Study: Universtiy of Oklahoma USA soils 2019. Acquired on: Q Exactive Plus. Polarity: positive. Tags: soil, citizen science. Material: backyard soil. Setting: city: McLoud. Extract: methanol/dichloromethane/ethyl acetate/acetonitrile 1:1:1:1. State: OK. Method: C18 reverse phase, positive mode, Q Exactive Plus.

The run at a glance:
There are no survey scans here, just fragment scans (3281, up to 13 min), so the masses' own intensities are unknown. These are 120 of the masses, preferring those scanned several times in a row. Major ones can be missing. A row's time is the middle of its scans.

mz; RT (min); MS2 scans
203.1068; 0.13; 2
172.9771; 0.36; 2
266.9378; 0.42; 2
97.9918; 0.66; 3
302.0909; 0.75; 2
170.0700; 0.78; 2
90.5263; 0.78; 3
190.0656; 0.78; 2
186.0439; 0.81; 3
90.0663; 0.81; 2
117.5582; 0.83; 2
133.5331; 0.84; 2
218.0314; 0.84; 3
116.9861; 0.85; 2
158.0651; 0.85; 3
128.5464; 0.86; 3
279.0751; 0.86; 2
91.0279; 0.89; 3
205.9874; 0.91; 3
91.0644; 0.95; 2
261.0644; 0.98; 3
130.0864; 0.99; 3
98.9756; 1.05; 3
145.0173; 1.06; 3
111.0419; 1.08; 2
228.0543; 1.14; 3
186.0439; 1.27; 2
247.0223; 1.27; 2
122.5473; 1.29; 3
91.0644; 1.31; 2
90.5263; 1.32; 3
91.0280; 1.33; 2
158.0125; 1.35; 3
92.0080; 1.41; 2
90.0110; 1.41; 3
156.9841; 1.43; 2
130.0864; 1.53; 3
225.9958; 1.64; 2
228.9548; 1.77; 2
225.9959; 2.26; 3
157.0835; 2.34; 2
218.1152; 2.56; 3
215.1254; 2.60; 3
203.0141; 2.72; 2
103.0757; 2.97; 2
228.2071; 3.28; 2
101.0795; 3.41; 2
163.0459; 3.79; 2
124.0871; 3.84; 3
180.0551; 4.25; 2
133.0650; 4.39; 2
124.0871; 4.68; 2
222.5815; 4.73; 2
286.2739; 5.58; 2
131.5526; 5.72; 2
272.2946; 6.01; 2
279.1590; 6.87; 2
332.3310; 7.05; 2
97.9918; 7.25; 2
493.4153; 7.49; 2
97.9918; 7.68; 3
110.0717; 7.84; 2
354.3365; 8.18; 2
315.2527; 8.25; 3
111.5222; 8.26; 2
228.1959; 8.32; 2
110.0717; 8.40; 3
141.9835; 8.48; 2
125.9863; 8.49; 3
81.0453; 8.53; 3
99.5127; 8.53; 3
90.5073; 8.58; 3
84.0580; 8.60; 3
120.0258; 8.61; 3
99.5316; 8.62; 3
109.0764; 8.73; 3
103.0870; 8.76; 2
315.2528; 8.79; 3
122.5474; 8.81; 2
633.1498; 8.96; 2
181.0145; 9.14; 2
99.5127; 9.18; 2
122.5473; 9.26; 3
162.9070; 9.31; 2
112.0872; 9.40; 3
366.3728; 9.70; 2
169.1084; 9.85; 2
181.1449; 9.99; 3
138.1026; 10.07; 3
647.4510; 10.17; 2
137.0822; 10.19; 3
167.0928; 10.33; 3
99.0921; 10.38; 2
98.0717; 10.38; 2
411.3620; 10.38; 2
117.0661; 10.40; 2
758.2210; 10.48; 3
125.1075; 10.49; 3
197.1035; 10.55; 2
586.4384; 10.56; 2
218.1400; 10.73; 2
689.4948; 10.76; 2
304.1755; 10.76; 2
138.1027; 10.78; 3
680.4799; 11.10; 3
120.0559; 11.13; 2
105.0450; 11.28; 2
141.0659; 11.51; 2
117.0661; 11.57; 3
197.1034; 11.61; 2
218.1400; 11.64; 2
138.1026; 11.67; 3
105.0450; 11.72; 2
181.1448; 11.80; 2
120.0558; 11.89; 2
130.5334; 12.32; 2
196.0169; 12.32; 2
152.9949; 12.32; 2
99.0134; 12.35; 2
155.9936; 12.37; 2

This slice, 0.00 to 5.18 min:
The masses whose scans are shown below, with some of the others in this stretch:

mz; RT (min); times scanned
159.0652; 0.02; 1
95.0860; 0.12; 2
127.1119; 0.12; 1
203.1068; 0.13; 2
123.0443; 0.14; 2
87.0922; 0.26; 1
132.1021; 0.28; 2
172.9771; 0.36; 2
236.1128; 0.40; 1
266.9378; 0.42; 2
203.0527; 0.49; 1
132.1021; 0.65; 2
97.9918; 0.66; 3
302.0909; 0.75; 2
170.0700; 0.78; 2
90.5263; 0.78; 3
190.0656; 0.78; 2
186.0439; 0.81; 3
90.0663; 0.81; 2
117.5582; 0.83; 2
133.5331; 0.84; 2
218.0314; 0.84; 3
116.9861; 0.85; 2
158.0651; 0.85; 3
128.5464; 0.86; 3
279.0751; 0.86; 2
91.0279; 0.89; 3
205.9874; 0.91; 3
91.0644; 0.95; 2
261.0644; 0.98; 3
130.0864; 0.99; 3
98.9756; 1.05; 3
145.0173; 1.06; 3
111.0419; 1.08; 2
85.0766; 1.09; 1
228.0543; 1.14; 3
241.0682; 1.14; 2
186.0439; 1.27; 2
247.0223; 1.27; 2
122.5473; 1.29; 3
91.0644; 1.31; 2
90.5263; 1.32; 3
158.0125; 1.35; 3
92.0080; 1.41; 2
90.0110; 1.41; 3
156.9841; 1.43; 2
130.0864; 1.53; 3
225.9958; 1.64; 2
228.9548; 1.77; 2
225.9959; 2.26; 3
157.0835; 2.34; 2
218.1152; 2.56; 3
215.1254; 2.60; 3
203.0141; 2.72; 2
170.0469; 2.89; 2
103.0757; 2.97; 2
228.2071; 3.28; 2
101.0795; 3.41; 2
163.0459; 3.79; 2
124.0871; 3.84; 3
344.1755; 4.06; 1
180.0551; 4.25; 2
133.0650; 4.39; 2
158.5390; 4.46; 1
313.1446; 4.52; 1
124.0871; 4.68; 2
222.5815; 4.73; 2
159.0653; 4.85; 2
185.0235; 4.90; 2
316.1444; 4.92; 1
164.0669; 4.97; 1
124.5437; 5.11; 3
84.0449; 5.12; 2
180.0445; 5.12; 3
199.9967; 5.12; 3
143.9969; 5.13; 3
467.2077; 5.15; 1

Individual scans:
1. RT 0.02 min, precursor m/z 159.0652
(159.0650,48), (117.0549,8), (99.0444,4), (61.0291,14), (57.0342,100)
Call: Ion formula C7H11O4+; adduct and structure open.
Candidates, with the chance of each:
- (3-acetyloxy-2-hydroxypropyl) acetate, CC(=O)OCC(O)COC(C)=O as [M+H-H2O]+ 12%
- Glyceryl diacetate, CC(=O)OCC(CO)OC(C)=O as [M+H-H2O]+ 11%
- 2-acetyloxyprop-1-enyl acetate, CC(=O)OC=C(C)OC(C)=O as [M+H]+ 4%
- other 73%
Annotated peaks:
- 159.0650 = C7H11O4+ precursor
- 117.0549 = C5H9O3+ (C2H2O lost)
- 61.0291 = C2H5O2+ (C5H6O2 lost)
- 57.0342 = C3H5O+ (C4H6O3 lost)

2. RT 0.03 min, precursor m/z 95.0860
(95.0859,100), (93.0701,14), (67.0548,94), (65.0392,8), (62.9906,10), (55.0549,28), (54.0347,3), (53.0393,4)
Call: Ion formula C7H11+; adduct and structure open.
Candidates for C7H12O [M+H-H2O]+, with the chance of each:
- 2E,4Z-Heptadien-1-ol, CCC=CC=CCO 13%
- other 87%
Annotated peaks:
- 95.0859 = C7H11+ precursor
- 67.0548 = C5H7+ (C2H4 lost)
- 65.0392 = C5H5+ (C2H6 lost)
- 55.0549 = C4H7+ (C3H4 lost)
- 53.0393 = C4H5+ (C3H6 lost)

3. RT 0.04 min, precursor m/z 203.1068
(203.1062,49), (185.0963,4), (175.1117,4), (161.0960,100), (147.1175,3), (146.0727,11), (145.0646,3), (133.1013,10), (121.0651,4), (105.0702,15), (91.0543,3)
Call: Ion formula C13H15O2+; adduct and structure open.
Annotated peaks:
- 203.1062 = C13H15O2+ precursor
- 185.0963 = C13H13O+ (H2O lost)
- 161.0960 = C11H13O+ (C2H2O lost)
- 146.0727 = C10H10O+•
- 133.1013 = C10H13+ (C3H2O2 lost)
- 105.0702 = C8H9+ (C5H6O2 lost)

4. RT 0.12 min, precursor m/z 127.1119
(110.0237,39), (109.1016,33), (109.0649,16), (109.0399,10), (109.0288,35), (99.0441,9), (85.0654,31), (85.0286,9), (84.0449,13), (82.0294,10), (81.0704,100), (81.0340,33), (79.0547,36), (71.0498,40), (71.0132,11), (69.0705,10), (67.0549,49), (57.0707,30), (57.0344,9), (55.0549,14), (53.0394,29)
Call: Ion formula C8H15O+; adduct and structure open.
Annotated peaks:
- 109.1016 = C8H13+ (H2O lost)
- 85.0654 = C5H9O+ (C3H6 lost)
- 81.0704 = C6H9+ (C2H6O lost)
- 79.0547 = C6H7+
- 71.0498 = C4H7O+ (C4H8 lost)
- 69.0705 = C5H9+ (C3H6O lost)
- 67.0549 = C5H7+ (C3H8O lost)
- 57.0707 = C4H9+ (C4H6O lost)
- 57.0344 = C3H5O+ (C5H10 lost)
- 55.0549 = C4H7+ (C4H8O lost)
- 53.0394 = C4H5+ (C4H10O lost)

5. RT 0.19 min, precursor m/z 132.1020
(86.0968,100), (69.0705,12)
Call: Likely formula C6H13NO2 ([M+H]+, ion C6H14NO2+). Likely class: Carboxylic acids and derivatives.
Candidates for C6H13NO2 [M+H]+, with the chance of each:
- Leucine, CC(C)CC(N)C(=O)O 27%
- Isoleucine, CCC(C)C(N)C(=O)O 7%
- Norleucine, CCCCC(N)C(=O)O 3%
- other 63%
Annotated peaks:
- 86.0968 = C5H12N+ (CH2O2 lost)
- 69.0705 = C5H9+ (CH5NO2 lost)

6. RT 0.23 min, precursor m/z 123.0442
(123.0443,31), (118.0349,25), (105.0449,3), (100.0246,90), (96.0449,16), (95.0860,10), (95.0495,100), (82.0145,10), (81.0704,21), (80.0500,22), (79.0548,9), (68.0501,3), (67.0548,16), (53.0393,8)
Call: Likely formula C7H6O2 ([M+H]+, ion C7H7O2+).

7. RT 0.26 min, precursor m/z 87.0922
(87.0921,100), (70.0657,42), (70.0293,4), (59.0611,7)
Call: [M+H]+ of C4H10N2; best candidate, uncertain: Piperazine, C1CNCCN1.
Candidates for C4H10N2 [M+H]+, with the chance of each:
- Piperazine, C1CNCCN1 63%
- other 37%
Annotated peaks:
- 87.0921 = C4H11N2+ precursor
- 70.0657 = C4H8N+ (NH3 lost)
- 59.0611 = C2H7N2+ (C2H4 lost)

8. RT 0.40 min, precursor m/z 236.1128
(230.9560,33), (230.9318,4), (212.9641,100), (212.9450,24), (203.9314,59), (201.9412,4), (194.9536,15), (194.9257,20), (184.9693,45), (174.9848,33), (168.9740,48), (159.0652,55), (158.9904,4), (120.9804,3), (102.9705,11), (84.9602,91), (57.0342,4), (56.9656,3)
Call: Ion formula C9H18NO6+; adduct and structure open. Another ion of the same compound would help confirm this. Some main peaks are unassigned, so the spectrum may be mixed.

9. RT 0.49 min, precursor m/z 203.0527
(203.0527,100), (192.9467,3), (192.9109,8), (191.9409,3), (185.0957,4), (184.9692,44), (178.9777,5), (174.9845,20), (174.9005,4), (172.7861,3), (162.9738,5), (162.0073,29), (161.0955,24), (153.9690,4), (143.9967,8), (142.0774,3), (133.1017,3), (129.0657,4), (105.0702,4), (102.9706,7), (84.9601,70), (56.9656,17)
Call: Low-mass fragments fit 129.0657 C5H9N2O2+, 105.0702 C8H9+. No formula scored well. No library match.

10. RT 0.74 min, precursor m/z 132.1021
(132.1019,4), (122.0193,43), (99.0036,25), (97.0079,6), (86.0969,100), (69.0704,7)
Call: Likely formula C6H13NO2 ([M+H]+, ion C6H14NO2+).
Candidates for C6H13NO2 [M+H]+, with the chance of each:
- Leucine, CC(C)CC(N)C(=O)O 30%
- Isoleucine, CCC(C)C(N)C(=O)O 13%
- Norleucine, CCCCC(N)C(=O)O 3%
- other 54%
Annotated peaks:
- 132.1019 = C6H14NO2+ precursor
- 86.0969 = C5H12N+ (CH2O2 lost)
- 69.0704 = C5H9+ (CH5NO2 lost)

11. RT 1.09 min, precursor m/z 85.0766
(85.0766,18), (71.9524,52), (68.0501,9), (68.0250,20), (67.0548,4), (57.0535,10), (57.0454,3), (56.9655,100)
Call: Best ion formula, uncertain: C4H9N2+. The call may need more than this one scan.

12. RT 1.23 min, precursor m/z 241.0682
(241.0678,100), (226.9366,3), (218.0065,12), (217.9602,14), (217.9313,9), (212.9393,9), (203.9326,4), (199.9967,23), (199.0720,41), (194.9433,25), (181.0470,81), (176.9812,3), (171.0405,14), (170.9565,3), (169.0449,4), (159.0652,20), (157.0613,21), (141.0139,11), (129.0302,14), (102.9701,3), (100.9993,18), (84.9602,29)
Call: Likely triacetin, CC(=O)OCC(COC(C)=O)OC(C)=O or a close isomer (C9H14O6, [M+Na]+).

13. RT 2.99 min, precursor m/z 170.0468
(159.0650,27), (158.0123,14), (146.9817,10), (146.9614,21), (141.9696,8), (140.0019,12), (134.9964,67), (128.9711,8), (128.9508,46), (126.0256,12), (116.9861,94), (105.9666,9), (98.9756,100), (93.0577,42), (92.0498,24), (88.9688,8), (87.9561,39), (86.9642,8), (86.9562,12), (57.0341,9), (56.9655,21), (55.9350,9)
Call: Probably not a sample metabolite as such: calcium adduct ion, CaC4H13NO2Na+.

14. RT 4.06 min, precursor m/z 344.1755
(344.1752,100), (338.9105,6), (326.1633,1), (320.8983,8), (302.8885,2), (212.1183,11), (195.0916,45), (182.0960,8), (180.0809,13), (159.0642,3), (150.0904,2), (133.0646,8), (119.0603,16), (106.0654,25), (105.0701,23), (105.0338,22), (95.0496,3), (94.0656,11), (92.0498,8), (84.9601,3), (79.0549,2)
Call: Ranked ion formulas (unconfirmed): C22H22N3O+ 0.83; C14H26N5O3S+ 0.08. Top candidate: [M+H]+ of C22H21N3O. Assuming C22H22N3O+: assigned product ions: 212.1183 C13H14N3+, 195.0916 C13H11N2+, 182.0960 C13H12N+, 180.0809 C13H10N+, 133.0646 C9H9O+, 119.0603 C7H7N2+, 106.0654 C7H8N+, 105.0701 C8H9+, 105.0338 C7H5O+, 95.0496 C6H7O+, 94.0656 C6H8N+, 92.0498 C6H6N+, 79.0549 C6H7+. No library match.

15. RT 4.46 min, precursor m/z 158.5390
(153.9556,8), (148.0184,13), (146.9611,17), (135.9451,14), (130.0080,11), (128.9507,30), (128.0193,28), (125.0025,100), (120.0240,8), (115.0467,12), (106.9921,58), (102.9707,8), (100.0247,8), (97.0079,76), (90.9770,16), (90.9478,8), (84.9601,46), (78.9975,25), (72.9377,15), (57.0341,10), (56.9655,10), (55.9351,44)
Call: No formula scored well. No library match.

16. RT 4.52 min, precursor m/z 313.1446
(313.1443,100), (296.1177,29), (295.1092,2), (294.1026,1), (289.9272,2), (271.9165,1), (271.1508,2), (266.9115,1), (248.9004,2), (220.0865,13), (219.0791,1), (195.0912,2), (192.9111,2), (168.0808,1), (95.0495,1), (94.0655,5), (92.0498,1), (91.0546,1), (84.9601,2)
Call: Likely formula C20H16N4 ([M+H]+, ion C20H17N4+). Likely class: Diazanaphthalenes.
Annotated peaks:
- 313.1443 = C20H17N4+ precursor
- 296.1177 = C20H14N3+ (NH3 lost)
- 220.0865 = C14H10N3+ (C6H7N lost)
- 195.0912 = C13H11N2+ (C7H6N2 lost)
- 168.0808 = C12H10N+ (C8H7N3 lost)
- 94.0655 = C6H8N+
- 92.0498 = C6H6N+

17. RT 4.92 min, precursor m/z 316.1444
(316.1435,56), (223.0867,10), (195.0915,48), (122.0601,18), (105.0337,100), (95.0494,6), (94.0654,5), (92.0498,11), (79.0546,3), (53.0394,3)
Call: Likely formula C20H17N3O ([M+H]+, ion C20H18N3O+). Likely class: Benzene and substituted derivatives.
Candidates for C20H17N3O [M+H]+, with the chance of each:
- N-(N,N'-diphenylcarbamimidoyl)benzamide, O=C(NC(=Nc1ccccc1)Nc1ccccc1)c1ccccc1 48%
- other 52%
Annotated peaks:
- 316.1435 = C20H18N3O+ precursor
- 223.0867 = C14H11N2O+ (C6H7N lost)
- 195.0915 = C13H11N2+ (C7H7NO lost)
- 122.0601 = C7H8NO+ (C13H10N2 lost)
- 105.0337 = C7H5O+
- 95.0494 = C6H7O+
- 94.0654 = C6H8N+
- 92.0498 = C6H6N+

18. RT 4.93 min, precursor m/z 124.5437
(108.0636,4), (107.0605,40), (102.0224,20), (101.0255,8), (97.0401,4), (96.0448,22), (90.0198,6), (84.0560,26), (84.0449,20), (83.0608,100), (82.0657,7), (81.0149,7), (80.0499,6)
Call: No formula scored well. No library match.

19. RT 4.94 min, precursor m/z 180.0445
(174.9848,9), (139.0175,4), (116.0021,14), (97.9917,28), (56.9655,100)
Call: Probably not a sample metabolite as such: calcium adduct ion, CaC6H10N3O+.

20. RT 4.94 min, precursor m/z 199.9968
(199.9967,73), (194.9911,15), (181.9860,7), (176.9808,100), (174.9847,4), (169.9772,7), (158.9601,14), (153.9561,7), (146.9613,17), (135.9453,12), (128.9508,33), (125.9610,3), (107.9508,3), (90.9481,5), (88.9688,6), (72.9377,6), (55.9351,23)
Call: Reads as inorganic or metal-containing ion.

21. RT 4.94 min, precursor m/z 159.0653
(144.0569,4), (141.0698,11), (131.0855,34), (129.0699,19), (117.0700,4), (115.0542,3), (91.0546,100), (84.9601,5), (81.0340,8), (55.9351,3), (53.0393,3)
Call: Best ion formula, uncertain: C7H11O4+.

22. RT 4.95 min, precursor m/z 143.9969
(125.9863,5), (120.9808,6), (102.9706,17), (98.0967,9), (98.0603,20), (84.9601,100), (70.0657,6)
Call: Probably not a sample metabolite as such: calcium adduct ion, CaC4H5N2Na+. This scan alone may not settle the call.

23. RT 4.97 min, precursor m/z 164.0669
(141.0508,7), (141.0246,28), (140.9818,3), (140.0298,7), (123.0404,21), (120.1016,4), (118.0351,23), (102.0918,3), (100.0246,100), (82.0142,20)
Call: Probably not a sample metabolite as such: magnesium adduct ion, MgC6H10N3O+.

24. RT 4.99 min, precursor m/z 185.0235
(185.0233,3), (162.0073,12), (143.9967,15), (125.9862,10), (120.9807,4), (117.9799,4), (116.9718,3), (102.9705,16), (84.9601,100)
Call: Probably not a sample metabolite as such: calcium adduct ion, CaC5H9N2O3+.

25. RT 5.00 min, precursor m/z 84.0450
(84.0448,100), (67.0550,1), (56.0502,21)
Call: Likely formula C4H5NO ([M+H]+, ion C4H6NO+).
Annotated peaks:
- 84.0448 = C4H6NO+ precursor
- 56.0502 = C3H6N+ (CO lost)

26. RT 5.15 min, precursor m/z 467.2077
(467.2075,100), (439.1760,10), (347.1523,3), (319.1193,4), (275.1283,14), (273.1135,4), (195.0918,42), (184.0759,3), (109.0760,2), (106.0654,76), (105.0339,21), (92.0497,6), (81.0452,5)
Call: Precursor loses C2H4 to 439.1760. Low-mass fragments fit 106.0654 C7H8N+, 92.0497 C6H6N+, 81.0452 C4H5N2+. Ranked ion formulas (unconfirmed): C28H27N4O3+ 0.15. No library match.

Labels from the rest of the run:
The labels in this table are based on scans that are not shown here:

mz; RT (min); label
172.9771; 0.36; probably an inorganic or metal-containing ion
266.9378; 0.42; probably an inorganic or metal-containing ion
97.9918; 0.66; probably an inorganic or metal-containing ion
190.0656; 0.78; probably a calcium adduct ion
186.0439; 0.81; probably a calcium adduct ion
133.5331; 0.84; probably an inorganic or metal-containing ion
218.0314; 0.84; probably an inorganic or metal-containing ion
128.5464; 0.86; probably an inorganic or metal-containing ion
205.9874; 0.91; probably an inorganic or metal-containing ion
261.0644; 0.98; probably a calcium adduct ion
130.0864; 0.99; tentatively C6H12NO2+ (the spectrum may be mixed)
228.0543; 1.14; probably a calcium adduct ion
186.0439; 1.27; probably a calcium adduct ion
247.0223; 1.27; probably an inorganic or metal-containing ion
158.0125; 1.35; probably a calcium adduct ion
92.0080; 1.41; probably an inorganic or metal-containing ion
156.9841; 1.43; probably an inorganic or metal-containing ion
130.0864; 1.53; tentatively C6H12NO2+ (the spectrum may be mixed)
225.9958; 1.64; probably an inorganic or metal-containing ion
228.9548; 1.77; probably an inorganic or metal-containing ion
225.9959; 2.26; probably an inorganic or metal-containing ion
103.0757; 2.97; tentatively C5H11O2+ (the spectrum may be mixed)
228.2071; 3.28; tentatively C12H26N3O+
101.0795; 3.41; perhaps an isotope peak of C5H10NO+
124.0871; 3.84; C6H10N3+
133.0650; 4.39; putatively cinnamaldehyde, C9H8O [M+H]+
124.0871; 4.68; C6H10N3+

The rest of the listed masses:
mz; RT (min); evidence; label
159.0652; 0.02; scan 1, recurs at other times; C7H11O4+ (perhaps background, or a peak's tail)
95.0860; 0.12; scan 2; C7H11+
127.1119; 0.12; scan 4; C8H15O+
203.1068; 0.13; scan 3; C13H15O2+
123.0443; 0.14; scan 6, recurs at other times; probably C7H6O2 [M+H]+ (perhaps background, or a peak's tail)
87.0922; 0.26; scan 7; tentatively Piperazine, C4H10N2 [M+H]+
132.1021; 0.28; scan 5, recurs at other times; probably C6H13NO2 [M+H]+ (perhaps background, or a peak's tail)
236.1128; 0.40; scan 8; probably C9H18NO6+ (the spectrum may be mixed)
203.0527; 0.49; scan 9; unassigned
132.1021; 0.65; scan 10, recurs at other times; probably C6H13NO2 [M+H]+ (perhaps background, or a peak's tail)
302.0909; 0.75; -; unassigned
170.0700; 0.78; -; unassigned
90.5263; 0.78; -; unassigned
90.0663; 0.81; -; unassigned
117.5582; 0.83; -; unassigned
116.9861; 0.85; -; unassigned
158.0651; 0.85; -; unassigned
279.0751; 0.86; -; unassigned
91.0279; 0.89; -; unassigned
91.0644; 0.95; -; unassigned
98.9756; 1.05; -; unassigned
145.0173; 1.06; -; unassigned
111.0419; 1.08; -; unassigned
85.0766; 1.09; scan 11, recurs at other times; tentatively C4H9N2+ (perhaps background, or a peak's tail)
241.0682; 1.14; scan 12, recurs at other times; likely triacetin or an isomer, C9H14O6 [M+Na]+ (perhaps background, or a peak's tail)
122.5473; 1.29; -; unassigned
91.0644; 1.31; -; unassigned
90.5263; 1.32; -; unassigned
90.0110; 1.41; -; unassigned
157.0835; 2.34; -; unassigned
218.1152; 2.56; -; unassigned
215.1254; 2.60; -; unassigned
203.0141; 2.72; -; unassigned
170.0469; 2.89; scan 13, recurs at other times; probably a calcium adduct ion (perhaps background, or a peak's tail)
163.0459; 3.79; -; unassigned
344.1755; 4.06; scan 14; unassigned
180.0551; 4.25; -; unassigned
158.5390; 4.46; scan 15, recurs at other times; unassigned (perhaps background, or a peak's tail)
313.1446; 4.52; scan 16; probably C20H16N4 [M+H]+
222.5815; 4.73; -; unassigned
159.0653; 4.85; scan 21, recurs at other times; tentatively C7H11O4+ (perhaps background, or a peak's tail)
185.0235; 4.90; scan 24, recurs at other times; probably a calcium adduct ion (perhaps background, or a peak's tail)
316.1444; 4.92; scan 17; probably C20H17N3O [M+H]+
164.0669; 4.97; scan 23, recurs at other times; probably a magnesium adduct ion (perhaps background, or a peak's tail)
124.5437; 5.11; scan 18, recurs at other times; unassigned (perhaps background, or a peak's tail)
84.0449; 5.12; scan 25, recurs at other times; probably C4H5NO [M+H]+ (perhaps background, or a peak's tail)
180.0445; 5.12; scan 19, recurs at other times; probably a calcium adduct ion (perhaps background, or a peak's tail)
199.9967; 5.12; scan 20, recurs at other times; probably an inorganic or metal-containing ion (perhaps background, or a peak's tail)
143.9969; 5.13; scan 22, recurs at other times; probably a calcium adduct ion (perhaps background, or a peak's tail)
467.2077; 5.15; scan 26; unassigned